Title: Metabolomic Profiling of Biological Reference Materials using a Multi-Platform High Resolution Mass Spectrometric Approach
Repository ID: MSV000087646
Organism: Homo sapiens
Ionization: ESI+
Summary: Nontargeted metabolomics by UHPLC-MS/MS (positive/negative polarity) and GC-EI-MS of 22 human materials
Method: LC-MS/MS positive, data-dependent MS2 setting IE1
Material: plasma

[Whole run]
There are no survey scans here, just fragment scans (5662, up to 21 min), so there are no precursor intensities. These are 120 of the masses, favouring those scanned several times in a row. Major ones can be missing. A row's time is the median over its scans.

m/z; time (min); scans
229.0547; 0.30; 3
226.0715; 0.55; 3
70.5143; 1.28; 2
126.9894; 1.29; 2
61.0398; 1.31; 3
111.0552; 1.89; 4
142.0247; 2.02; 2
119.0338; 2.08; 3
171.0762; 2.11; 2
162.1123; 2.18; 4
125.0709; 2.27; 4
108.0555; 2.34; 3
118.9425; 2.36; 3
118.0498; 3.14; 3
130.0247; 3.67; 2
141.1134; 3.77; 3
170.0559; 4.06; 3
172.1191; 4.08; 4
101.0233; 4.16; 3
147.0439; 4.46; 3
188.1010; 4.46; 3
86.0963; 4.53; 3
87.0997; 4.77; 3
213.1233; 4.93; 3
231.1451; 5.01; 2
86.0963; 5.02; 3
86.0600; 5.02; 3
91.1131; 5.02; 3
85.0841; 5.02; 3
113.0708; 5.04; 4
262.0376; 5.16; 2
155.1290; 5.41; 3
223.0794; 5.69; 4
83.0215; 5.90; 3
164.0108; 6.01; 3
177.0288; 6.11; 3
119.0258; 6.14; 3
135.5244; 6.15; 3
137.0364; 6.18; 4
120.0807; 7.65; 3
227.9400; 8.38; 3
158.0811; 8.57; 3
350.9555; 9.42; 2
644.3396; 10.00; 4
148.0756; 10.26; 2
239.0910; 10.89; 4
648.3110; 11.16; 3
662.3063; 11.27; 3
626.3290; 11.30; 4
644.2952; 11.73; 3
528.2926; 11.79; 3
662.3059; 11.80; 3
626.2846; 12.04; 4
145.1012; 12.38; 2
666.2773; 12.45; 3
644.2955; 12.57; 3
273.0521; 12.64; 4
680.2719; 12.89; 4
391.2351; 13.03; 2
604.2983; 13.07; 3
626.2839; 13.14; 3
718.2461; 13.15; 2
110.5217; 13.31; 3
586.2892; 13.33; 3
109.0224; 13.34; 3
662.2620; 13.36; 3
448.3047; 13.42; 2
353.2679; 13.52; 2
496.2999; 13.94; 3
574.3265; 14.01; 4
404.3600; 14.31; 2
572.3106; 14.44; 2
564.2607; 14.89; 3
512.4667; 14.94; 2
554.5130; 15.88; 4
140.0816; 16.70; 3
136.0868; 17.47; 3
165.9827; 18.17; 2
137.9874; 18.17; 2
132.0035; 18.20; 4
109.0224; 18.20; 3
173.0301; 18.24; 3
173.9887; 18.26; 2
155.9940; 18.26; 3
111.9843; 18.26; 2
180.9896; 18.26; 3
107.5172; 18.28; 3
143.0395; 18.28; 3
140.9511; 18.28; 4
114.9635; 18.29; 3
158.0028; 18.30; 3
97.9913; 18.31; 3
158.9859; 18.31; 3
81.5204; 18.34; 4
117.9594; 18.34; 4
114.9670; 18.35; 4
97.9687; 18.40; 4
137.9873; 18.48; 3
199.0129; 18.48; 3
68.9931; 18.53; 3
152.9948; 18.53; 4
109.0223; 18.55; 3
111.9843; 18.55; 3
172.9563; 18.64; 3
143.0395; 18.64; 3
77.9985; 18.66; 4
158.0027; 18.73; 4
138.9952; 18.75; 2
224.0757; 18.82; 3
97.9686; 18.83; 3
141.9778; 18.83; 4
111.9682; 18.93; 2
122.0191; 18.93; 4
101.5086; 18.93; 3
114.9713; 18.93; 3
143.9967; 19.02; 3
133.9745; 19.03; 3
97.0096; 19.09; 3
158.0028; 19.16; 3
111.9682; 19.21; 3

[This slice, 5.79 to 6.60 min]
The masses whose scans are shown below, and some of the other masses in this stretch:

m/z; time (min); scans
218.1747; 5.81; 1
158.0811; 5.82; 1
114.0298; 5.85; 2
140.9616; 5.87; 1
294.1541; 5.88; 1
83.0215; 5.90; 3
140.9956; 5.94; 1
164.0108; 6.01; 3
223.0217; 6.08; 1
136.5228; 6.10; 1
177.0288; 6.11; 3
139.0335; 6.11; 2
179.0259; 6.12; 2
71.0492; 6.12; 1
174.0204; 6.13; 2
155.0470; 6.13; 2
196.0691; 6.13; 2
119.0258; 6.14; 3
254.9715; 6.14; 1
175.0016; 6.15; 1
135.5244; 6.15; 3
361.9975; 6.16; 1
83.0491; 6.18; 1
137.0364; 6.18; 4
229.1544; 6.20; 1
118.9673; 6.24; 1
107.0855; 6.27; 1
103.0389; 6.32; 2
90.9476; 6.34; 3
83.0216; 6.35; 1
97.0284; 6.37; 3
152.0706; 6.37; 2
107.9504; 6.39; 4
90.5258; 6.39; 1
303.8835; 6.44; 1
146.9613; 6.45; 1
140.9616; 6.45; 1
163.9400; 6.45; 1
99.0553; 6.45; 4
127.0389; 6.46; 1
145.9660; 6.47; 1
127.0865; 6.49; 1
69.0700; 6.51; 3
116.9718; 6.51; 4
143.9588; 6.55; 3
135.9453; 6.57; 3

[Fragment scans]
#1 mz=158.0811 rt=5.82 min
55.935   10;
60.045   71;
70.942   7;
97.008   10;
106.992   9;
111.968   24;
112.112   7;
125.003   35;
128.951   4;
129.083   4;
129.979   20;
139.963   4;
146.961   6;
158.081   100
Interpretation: Ion formula probably C7H12NO3+.

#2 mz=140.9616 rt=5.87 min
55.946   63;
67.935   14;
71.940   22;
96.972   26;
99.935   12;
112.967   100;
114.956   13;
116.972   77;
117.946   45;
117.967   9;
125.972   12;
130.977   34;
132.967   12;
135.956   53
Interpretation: Likely inorganic or metal-containing ion.

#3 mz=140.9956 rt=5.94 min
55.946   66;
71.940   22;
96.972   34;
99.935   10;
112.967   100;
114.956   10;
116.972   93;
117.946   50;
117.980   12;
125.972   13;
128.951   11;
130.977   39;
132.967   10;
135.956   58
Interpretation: Likely inorganic or metal-containing ion.

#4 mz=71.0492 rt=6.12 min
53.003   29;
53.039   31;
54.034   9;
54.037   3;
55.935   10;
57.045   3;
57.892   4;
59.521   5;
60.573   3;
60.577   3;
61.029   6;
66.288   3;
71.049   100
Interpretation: Ion formula probably C4H7O+. A better scan would help confirm this.

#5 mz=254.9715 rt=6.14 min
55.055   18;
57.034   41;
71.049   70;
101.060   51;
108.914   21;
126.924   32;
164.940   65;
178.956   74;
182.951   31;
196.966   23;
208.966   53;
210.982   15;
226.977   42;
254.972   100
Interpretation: Likely iron adduct ion: FeC6H12O5Cl+.

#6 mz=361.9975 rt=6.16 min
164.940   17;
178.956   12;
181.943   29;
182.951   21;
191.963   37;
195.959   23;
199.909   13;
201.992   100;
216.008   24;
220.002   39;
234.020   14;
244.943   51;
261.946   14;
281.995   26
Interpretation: Likely inorganic or metal-containing ion.

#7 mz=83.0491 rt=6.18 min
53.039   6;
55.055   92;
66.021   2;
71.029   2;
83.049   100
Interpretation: C5H7O+; most likely C5H6O as [M+H]+. No structure assigned.
Peak formulas, by exact mass:
m/z 83.049 precursor
m/z 55.055 C4H7+ loss of CO
m/z 53.039 C4H5+ loss of CH2O

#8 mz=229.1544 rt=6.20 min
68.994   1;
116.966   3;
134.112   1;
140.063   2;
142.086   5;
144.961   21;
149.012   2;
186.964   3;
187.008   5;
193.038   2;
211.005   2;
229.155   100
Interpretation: Ion formula probably C11H21N2O3+. This ion alone may not settle the call.

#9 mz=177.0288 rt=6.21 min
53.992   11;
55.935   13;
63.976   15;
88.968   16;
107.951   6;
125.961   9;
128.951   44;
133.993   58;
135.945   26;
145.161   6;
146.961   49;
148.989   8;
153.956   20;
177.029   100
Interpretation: Likely inorganic or metal-containing ion.

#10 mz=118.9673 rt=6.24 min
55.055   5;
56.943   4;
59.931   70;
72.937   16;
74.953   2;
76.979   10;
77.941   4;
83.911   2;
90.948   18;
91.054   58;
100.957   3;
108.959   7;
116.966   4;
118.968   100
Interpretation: Likely inorganic or metal-containing ion.

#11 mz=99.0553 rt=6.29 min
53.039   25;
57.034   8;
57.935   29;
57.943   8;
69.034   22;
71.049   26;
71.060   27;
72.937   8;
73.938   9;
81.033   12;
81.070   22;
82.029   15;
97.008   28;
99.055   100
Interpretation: Ion formula C4H7N2O+; adduct and structure open.

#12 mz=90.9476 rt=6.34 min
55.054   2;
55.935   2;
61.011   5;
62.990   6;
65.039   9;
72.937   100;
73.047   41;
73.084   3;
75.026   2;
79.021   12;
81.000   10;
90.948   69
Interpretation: Neutral losses: H2O to 72.937. No formula scored well. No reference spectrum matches.

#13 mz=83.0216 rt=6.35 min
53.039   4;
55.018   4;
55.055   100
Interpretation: Ion formula probably CH4N2NaO+.

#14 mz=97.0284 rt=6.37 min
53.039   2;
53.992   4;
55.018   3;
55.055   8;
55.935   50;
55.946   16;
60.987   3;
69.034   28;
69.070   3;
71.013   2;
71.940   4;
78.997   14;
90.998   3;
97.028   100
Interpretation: Ion formula probably C5H5O2+.

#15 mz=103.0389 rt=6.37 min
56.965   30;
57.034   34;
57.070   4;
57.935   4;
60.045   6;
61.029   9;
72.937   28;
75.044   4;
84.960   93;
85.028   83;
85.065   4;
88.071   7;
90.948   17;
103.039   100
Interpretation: C4H7O3+; most likely C4H6O3 as [M+H]+. No structure assigned.

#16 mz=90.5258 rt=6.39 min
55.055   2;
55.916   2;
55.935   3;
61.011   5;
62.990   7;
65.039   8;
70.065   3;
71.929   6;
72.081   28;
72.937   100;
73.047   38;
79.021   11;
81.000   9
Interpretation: No formula scored well. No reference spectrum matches.

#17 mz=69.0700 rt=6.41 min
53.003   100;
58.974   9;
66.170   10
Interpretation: Ion formula probably C5H9+. A better scan would help confirm this.

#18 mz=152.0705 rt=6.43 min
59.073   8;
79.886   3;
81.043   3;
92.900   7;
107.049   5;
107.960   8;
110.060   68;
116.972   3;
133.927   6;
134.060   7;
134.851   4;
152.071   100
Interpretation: Likely Acetaminophen, CC(=O)Nc1ccc(O)cc1 (C8H9NO2, [M+H]+).
Ranked candidates for C8H9NO2 [M+H]+:
Acetaminophen, CC(=O)Nc1ccc(O)cc1 0.71
not listed 0.29
Peak formulas, by exact mass:
m/z 152.071 precursor
m/z 134.060 C8H8NO+ loss of H2O
m/z 110.060 C6H8NO+ loss of C2H2O
m/z 107.049 C7H7O+ loss of CH3NO

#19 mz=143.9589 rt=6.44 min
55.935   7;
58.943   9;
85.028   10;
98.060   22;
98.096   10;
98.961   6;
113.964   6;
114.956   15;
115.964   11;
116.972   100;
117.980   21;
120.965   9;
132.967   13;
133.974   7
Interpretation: Likely inorganic or metal-containing ion.

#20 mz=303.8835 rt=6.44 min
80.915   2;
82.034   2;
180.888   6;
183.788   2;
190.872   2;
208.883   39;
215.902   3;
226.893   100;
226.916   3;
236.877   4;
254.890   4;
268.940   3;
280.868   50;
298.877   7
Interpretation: Likely inorganic or metal-containing ion.

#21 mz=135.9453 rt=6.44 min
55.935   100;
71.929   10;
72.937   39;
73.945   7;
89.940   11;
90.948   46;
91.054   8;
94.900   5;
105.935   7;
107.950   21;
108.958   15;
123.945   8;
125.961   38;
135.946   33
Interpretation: Likely inorganic or metal-containing ion.

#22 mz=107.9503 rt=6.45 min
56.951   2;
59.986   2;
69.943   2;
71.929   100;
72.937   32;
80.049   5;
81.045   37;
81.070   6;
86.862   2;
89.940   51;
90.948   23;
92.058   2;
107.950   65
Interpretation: Likely inorganic or metal-containing ion.

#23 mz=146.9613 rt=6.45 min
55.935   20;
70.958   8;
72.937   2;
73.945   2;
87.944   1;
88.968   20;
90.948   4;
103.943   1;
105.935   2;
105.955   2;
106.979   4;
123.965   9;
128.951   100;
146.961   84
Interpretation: Likely inorganic or metal-containing ion.

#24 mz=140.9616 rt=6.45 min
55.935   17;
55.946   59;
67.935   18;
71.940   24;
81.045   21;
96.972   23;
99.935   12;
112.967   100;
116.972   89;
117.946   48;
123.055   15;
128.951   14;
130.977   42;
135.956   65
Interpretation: Likely inorganic or metal-containing ion.

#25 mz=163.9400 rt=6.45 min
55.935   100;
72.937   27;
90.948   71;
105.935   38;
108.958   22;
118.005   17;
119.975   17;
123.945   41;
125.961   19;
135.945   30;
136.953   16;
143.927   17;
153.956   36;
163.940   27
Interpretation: Likely inorganic or metal-containing ion.

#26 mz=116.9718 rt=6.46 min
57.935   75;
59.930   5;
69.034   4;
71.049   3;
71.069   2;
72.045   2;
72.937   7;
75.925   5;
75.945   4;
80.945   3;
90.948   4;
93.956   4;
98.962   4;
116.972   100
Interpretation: Likely inorganic or metal-containing ion.

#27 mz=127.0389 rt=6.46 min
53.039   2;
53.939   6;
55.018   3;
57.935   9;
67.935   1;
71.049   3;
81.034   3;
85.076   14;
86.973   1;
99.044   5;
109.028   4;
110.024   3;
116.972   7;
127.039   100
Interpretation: Ion formula C6H7O3+; adduct and structure open.

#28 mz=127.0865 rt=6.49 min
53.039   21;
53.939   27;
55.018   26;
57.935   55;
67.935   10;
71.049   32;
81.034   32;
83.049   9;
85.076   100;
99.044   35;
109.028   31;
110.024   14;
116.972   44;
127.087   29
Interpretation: Ion formula C6H11N2O+; adduct and structure open.

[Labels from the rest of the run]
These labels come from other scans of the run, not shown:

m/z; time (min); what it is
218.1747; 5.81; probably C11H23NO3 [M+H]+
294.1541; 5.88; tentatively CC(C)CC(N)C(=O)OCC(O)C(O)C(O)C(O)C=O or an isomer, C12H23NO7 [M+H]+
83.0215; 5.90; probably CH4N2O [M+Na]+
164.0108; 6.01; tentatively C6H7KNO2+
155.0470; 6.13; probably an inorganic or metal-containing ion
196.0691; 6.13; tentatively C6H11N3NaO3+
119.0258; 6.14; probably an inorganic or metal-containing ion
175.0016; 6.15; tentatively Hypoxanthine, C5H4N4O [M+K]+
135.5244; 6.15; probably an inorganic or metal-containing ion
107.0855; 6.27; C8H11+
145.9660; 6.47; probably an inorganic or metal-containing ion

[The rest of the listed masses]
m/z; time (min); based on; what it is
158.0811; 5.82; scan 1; tentatively C7H12NO3+
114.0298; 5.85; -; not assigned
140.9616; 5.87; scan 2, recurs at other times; probably an inorganic or metal-containing ion (perhaps background, or a peak's tail)
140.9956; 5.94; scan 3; probably an inorganic or metal-containing ion
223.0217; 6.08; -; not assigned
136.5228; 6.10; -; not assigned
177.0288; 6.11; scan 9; probably an inorganic or metal-containing ion
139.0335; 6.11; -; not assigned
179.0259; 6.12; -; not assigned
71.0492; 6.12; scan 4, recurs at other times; tentatively C4H7O+ (perhaps background, or a peak's tail)
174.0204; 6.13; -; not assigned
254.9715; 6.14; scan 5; probably an iron adduct ion
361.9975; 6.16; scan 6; probably an inorganic or metal-containing ion
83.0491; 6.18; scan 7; probably C5H6O [M+H]+
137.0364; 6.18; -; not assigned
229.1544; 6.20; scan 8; tentatively C11H21N2O3+
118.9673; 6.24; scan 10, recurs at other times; probably an inorganic or metal-containing ion (perhaps background, or a peak's tail)
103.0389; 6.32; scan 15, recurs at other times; probably C4H6O3 [M+H]+ (perhaps background, or a peak's tail)
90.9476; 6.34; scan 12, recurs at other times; not assigned (perhaps background, or a peak's tail)
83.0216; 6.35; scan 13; tentatively CH4N2NaO+
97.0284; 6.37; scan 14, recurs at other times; tentatively C5H5O2+ (perhaps background, or a peak's tail)
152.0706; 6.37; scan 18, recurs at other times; likely Acetaminophen, C8H9NO2 [M+H]+ (perhaps background, or a peak's tail)
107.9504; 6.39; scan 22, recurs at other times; probably an inorganic or metal-containing ion (perhaps background, or a peak's tail)
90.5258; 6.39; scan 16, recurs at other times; not assigned (perhaps background, or a peak's tail)
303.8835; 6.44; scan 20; probably an inorganic or metal-containing ion
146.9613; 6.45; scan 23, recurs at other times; probably an inorganic or metal-containing ion (perhaps background, or a peak's tail)
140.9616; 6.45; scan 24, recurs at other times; probably an inorganic or metal-containing ion (perhaps background, or a peak's tail)
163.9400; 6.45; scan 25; probably an inorganic or metal-containing ion
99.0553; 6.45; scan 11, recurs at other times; probably C4H7N2O+ (perhaps background, or a peak's tail)
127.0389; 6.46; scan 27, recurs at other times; probably C6H7O3+ (perhaps background, or a peak's tail)
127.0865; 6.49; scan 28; probably C6H11N2O+
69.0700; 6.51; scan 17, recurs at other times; tentatively C5H9+ (perhaps background, or a peak's tail)
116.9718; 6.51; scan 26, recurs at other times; probably an inorganic or metal-containing ion (perhaps background, or a peak's tail)
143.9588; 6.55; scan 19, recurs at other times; probably an inorganic or metal-containing ion (perhaps background, or a peak's tail)
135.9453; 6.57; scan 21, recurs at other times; probably an inorganic or metal-containing ion (perhaps background, or a peak's tail)